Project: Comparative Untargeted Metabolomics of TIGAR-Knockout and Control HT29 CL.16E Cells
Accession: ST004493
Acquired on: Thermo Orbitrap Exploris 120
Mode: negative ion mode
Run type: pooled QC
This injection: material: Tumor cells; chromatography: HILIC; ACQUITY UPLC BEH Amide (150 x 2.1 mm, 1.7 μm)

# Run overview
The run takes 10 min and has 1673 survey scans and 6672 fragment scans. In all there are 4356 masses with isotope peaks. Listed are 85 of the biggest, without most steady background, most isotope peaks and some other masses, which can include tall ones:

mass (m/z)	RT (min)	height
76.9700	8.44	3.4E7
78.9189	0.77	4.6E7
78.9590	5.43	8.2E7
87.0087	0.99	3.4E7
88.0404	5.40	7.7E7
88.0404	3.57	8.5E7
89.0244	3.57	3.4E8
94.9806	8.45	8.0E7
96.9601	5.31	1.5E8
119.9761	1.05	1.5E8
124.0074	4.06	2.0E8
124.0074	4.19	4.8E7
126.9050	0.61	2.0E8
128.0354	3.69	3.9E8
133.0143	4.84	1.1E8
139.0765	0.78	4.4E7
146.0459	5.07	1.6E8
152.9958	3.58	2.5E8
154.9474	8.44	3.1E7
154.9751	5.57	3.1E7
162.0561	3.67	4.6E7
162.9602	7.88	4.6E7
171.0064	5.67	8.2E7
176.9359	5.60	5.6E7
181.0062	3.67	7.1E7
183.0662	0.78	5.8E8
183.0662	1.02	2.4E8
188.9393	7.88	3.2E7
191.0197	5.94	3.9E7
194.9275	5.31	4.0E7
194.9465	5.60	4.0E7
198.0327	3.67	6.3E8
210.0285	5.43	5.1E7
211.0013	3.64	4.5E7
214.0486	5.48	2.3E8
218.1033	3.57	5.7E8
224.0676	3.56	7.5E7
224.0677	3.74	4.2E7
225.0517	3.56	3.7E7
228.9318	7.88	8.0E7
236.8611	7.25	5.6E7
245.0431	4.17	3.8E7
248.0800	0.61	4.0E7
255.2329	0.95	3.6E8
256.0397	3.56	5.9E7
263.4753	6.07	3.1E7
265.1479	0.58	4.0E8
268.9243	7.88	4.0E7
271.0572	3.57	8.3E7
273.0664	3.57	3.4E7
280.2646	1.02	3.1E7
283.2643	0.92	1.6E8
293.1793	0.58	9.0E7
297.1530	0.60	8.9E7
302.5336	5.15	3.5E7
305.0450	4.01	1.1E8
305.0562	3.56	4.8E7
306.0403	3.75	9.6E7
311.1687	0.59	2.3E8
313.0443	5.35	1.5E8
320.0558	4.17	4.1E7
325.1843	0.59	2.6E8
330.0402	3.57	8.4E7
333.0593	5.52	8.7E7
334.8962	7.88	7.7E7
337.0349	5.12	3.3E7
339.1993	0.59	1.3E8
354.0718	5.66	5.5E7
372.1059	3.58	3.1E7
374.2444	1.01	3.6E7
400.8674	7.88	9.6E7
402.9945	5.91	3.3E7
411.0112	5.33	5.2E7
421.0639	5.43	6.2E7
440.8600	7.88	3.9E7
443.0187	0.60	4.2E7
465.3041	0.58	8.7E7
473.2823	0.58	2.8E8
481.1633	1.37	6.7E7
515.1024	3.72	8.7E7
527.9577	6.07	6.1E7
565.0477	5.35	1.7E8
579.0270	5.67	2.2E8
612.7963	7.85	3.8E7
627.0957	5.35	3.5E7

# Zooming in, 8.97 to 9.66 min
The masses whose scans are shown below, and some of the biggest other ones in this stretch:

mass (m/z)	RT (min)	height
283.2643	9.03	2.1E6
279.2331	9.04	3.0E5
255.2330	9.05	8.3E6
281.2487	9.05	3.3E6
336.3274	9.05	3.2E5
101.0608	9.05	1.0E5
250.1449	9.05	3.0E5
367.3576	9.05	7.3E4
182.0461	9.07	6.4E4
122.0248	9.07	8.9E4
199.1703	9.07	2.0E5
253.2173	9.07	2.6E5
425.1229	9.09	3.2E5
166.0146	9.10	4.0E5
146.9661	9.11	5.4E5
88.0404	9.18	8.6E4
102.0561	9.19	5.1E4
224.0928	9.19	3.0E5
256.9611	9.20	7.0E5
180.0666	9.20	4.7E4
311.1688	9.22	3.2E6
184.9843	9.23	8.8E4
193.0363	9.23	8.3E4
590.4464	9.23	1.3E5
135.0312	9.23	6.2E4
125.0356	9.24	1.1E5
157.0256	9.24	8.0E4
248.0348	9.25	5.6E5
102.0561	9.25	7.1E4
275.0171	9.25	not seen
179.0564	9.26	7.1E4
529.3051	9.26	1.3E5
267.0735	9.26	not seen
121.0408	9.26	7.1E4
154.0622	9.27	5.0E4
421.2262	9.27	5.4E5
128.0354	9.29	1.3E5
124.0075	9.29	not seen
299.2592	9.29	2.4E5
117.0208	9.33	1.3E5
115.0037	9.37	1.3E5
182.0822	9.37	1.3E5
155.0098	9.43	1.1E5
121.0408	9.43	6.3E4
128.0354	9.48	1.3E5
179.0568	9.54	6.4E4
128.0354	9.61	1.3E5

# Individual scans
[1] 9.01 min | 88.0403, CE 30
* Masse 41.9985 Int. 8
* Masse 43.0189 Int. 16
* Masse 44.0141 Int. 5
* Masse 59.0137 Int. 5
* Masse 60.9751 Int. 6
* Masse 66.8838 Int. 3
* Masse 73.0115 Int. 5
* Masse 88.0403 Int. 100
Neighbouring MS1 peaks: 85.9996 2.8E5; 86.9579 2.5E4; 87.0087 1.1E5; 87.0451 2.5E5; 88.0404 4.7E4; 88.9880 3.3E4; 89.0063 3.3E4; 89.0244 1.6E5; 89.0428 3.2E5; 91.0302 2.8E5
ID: Mass differences fit CH3NO to 43.0189, C2H6O to 41.9985. Low-mass fragments fit 59.0137 C2H3O2-, 43.0189 C2H3O-. No formula scored well. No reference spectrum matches.

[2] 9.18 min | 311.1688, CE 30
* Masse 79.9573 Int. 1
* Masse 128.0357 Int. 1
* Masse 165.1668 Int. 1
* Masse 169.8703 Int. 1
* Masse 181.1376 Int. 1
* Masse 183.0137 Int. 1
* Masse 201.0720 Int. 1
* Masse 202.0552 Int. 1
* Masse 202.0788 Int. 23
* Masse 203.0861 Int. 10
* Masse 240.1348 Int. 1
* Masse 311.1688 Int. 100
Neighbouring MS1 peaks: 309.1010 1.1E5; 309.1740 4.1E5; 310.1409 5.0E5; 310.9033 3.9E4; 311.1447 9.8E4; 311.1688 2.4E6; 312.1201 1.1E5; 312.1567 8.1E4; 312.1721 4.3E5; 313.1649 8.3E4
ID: Tentative composition C17H27O3S-.

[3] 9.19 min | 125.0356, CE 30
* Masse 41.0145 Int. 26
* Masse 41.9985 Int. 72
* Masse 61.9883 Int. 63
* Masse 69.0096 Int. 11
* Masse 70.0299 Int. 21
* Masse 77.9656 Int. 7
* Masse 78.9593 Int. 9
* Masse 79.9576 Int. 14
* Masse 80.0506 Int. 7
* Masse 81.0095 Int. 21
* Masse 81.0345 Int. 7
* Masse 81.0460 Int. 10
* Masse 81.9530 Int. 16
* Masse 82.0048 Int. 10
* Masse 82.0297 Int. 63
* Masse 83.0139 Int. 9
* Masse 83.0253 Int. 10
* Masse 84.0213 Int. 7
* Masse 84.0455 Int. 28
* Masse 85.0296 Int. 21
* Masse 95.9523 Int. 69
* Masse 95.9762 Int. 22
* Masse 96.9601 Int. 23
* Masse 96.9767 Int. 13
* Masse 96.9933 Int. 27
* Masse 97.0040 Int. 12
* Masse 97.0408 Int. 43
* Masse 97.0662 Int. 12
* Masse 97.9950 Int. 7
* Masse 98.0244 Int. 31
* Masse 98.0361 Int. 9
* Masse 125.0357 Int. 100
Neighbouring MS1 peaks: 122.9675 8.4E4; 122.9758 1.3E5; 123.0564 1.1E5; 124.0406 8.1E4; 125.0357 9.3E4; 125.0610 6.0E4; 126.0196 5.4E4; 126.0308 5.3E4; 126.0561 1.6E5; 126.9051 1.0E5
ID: Ion formula C5H5N2O2-; adduct and structure open.

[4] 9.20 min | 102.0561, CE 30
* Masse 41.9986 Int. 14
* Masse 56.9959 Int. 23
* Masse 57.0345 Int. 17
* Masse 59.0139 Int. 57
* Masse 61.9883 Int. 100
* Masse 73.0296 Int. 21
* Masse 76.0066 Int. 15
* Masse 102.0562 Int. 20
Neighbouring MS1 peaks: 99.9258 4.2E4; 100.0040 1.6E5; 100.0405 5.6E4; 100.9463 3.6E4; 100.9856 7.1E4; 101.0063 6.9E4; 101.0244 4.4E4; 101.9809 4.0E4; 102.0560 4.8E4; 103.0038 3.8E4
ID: Mass differences fit CH3NO to 57.0345. Ion formula C4H8NO2-; adduct and structure open.

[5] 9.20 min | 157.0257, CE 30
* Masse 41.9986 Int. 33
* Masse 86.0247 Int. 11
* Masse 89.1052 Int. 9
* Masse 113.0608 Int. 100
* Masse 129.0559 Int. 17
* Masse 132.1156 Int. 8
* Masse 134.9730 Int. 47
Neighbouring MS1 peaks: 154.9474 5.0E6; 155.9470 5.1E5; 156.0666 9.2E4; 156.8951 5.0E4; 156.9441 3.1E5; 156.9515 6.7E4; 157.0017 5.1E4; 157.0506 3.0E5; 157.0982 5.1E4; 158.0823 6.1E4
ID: Ion formula C5H5N2O4-; adduct and structure open.

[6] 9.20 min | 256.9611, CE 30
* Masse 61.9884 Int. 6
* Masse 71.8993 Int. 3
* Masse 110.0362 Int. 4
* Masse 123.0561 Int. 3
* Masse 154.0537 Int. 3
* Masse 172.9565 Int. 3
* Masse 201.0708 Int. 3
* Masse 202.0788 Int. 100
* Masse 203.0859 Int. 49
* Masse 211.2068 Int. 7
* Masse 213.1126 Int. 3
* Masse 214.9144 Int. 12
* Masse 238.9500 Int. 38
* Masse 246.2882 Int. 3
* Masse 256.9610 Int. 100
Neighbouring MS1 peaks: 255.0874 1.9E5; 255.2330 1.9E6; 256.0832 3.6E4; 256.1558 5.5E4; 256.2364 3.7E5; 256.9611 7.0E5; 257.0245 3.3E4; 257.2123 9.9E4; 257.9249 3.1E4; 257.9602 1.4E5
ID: Mass differences fit H2O to 238.9500, C3H6 to 214.9144. No formula scored well. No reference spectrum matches.

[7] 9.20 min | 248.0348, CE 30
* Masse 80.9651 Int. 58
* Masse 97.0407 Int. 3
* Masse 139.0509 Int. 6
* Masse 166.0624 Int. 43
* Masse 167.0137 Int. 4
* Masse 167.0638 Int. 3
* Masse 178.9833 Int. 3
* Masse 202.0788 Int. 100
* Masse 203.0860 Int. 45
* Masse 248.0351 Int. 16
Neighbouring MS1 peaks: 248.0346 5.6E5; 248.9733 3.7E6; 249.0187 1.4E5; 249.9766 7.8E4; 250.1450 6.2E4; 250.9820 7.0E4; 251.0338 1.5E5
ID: Tentative composition C7H10N3O5S-. Some main peaks are unassigned, so the spectrum may be mixed.

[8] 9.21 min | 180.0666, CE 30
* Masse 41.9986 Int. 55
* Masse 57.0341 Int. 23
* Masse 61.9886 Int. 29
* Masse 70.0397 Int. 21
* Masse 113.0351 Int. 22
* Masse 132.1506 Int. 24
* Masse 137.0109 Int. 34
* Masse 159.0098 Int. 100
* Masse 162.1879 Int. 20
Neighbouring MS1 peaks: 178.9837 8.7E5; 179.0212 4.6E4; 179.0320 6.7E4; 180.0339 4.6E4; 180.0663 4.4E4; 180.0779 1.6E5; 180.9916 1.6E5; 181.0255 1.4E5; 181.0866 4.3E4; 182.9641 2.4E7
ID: Tentative composition C9H10NO3-. The spectrum may be mixed.

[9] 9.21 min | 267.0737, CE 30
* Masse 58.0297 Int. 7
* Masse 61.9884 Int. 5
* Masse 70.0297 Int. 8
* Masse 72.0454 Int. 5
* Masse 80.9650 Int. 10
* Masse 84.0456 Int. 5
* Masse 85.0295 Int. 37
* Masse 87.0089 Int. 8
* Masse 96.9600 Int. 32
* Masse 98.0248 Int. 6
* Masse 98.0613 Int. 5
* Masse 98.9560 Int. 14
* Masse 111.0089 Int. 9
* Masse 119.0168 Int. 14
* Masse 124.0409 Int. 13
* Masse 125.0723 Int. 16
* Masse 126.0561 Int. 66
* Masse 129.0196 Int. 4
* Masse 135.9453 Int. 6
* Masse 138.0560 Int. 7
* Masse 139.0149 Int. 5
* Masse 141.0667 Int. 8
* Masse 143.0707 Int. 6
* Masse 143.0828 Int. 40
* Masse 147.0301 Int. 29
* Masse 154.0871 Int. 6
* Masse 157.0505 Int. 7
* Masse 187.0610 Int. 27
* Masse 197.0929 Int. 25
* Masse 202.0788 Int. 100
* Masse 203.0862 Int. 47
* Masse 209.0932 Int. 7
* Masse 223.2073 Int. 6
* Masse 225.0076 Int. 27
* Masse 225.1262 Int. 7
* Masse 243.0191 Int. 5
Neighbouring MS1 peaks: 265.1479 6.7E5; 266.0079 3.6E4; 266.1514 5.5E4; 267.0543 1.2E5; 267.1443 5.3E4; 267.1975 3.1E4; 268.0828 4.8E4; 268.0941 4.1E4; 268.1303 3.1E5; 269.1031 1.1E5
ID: Low-mass fragments fit 147.0301 C5H7O5-, 143.0828 C6H11N2O2-, 126.0561 C6H8NO2-, 125.0723 C6H9N2O-, 85.0295 C4H5O2-. No formula scored well. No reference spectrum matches.

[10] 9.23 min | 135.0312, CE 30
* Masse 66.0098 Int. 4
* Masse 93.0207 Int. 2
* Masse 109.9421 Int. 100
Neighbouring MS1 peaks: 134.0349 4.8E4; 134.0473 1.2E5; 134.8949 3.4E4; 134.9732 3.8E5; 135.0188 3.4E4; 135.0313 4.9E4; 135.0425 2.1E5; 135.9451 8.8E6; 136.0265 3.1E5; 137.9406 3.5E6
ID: Tentative composition C5H3N4O-. Some main peaks are unassigned, so the spectrum may be mixed. The spectrum may be mixed.

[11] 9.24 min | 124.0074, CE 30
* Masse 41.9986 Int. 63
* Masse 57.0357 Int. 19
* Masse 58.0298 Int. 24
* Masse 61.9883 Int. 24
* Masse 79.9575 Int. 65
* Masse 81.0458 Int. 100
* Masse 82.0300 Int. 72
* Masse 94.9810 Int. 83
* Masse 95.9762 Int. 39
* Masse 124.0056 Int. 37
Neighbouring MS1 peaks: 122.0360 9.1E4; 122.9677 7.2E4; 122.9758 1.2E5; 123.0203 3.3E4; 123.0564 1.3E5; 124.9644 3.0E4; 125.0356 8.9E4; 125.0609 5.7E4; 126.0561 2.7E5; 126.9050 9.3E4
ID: Mass differences fit C2H4 to 95.9762. Ion formula C2H6NO3S-; adduct and structure open.

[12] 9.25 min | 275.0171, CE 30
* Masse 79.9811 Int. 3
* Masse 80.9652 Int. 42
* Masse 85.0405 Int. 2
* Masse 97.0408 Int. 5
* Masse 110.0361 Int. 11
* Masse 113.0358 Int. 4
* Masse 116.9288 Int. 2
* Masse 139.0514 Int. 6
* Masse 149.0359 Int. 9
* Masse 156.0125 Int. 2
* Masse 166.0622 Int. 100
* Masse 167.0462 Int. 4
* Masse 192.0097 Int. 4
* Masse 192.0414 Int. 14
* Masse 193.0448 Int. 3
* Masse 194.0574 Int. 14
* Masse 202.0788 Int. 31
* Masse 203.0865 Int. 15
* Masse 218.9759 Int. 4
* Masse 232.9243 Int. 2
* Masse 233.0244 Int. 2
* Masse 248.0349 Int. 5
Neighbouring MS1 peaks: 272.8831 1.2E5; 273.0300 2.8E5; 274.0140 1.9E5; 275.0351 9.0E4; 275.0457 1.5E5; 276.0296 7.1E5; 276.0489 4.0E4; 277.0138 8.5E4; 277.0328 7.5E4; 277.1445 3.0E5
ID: Low-mass fragments fit 139.0514 C6H7N2O2-, 110.0361 C4H4N3O-, 97.0408 C4H5N2O-. No formula scored well. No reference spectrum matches.

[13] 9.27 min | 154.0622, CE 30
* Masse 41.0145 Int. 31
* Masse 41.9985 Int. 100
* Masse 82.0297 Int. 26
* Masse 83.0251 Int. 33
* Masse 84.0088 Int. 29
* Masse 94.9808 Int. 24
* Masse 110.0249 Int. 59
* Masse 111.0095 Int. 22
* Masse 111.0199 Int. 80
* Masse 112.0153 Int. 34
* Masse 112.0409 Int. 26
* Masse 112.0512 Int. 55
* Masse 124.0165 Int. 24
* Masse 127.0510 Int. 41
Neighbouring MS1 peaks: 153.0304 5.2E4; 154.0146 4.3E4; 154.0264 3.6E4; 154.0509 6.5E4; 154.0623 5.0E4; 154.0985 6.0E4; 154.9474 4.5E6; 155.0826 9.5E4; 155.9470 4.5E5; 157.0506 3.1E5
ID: Ion formula C6H8N3O2-; adduct and structure open.

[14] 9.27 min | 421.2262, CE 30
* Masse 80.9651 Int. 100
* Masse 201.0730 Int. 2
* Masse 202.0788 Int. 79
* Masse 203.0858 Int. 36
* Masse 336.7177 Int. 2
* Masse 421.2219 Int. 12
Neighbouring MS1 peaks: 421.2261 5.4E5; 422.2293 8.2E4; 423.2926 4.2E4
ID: [M-H]- of C20H38O7S; probably Docusate, CCCCC(CC)COC(=O)CC(C(=O)OCC(CC)CCCC)S(=O)(=O)O or a near isomer. Likely class: Fatty Acyls.
Ranked candidates for C20H38O7S [M-H]-: Docusate, CCCCC(CC)COC(=O)CC(C(=O)OCC(CC)CCCC)S(=O)(=O)O 29% | 1,4-dioctoxy-1,4-dioxobutane-2-sulfonic acid, CCCCCCCCOC(=O)CC(C(=O)OCCCCCCCC)S(=O)(=O)O 6% | 1,4-di(octan-4-yloxy)-1,4-dioxobutane-2-sulfonic acid, CCCCC(CCC)OC(=O)CC(C(=O)OC(CCC)CCCC)S(=O)(=O)O 5% | 2,3-bis(2-ethylhexyl)-2-sulfobutanedioic acid, CCCCC(CC)CC(C(=O)O)C(CC(CC)CCCC)(C(=O)O)S(=O)(=O)O 4% | 1,4-di(octan-3-yloxy)-1,4-dioxobutane-2-sulfonic acid, CCCCCC(CC)OC(=O)CC(C(=O)OC(CC)CCCCC)S(=O)(=O)O 4% | other 52%

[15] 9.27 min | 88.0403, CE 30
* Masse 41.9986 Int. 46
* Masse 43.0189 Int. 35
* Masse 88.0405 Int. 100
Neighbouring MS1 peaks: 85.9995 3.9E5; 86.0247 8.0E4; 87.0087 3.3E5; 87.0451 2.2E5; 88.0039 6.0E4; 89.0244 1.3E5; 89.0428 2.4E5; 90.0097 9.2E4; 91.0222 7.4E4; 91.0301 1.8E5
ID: Ion formula C3H6NO2-; adduct and structure open.

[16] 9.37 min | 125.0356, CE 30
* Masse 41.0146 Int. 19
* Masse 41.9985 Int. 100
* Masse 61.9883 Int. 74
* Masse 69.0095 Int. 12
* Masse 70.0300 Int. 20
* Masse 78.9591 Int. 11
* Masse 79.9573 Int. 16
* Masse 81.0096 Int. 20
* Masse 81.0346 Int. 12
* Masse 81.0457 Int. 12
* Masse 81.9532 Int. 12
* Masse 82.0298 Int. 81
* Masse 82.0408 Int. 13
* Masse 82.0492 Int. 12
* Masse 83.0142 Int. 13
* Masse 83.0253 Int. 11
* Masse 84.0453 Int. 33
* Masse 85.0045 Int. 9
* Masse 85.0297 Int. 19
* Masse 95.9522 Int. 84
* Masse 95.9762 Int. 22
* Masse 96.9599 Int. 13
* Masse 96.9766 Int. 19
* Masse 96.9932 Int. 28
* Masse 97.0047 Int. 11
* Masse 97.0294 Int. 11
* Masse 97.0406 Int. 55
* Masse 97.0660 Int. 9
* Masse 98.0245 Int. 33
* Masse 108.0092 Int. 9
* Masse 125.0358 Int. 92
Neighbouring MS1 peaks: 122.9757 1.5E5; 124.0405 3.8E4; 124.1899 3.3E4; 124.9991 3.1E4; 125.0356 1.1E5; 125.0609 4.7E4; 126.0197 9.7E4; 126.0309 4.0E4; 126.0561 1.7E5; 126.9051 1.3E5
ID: Ion formula C5H5N2O2-; adduct and structure open.

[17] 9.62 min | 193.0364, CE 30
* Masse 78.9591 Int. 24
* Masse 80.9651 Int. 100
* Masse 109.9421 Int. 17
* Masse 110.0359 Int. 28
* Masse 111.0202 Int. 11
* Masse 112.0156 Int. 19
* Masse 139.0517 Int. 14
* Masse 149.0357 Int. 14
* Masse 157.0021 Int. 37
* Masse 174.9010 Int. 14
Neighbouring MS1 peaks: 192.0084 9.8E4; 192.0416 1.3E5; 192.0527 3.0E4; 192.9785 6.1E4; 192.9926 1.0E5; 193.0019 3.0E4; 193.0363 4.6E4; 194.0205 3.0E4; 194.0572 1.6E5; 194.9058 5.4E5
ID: Low-mass fragments fit 111.0202 C4H3N2O2-, 110.0359 C4H4N3O-. No formula scored well. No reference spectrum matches. The spectrum may be mixed.

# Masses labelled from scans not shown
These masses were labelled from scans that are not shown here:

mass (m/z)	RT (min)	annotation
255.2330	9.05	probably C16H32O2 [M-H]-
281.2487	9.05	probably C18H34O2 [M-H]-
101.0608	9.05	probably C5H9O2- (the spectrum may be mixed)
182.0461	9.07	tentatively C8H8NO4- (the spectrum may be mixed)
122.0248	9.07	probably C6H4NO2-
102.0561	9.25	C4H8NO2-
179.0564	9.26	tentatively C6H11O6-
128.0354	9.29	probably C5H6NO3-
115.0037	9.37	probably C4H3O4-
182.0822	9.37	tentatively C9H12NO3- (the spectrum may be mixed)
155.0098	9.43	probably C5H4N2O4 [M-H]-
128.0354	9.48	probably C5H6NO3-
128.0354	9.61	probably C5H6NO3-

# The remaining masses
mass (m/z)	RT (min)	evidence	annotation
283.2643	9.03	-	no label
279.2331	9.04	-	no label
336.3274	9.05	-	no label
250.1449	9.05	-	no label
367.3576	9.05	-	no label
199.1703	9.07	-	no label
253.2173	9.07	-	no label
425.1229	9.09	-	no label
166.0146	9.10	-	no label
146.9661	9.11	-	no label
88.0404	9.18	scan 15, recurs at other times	C3H6NO2- (perhaps background, or a peak's tail)
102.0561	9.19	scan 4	probably C4H8NO2-
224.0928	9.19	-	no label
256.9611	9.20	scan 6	no label
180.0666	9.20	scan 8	tentatively C9H10NO3- (the spectrum may be mixed)
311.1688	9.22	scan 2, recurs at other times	tentatively C17H27O3S- (perhaps background, or a peak's tail)
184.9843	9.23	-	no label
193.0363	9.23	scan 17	no label
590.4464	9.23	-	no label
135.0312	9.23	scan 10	tentatively C5H3N4O- (the spectrum may be mixed)
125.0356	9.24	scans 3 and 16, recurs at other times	C5H5N2O2- (perhaps background, or a peak's tail)
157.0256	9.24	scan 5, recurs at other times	probably C5H5N2O4- (perhaps background, or a peak's tail)
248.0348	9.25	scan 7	tentatively C7H10N3O5S- (the spectrum may be mixed)
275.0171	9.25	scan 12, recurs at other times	no label (perhaps background, or a peak's tail)
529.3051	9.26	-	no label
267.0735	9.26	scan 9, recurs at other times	no label (perhaps background, or a peak's tail)
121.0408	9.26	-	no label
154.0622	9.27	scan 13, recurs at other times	C6H8N3O2- (perhaps background, or a peak's tail)
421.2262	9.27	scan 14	likely Docusate or an isomer, C20H38O7S [M-H]-, usually a lab contaminant
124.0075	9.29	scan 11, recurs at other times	C2H6NO3S- (not in the survey scan, so doubtful) (perhaps background, or a peak's tail)
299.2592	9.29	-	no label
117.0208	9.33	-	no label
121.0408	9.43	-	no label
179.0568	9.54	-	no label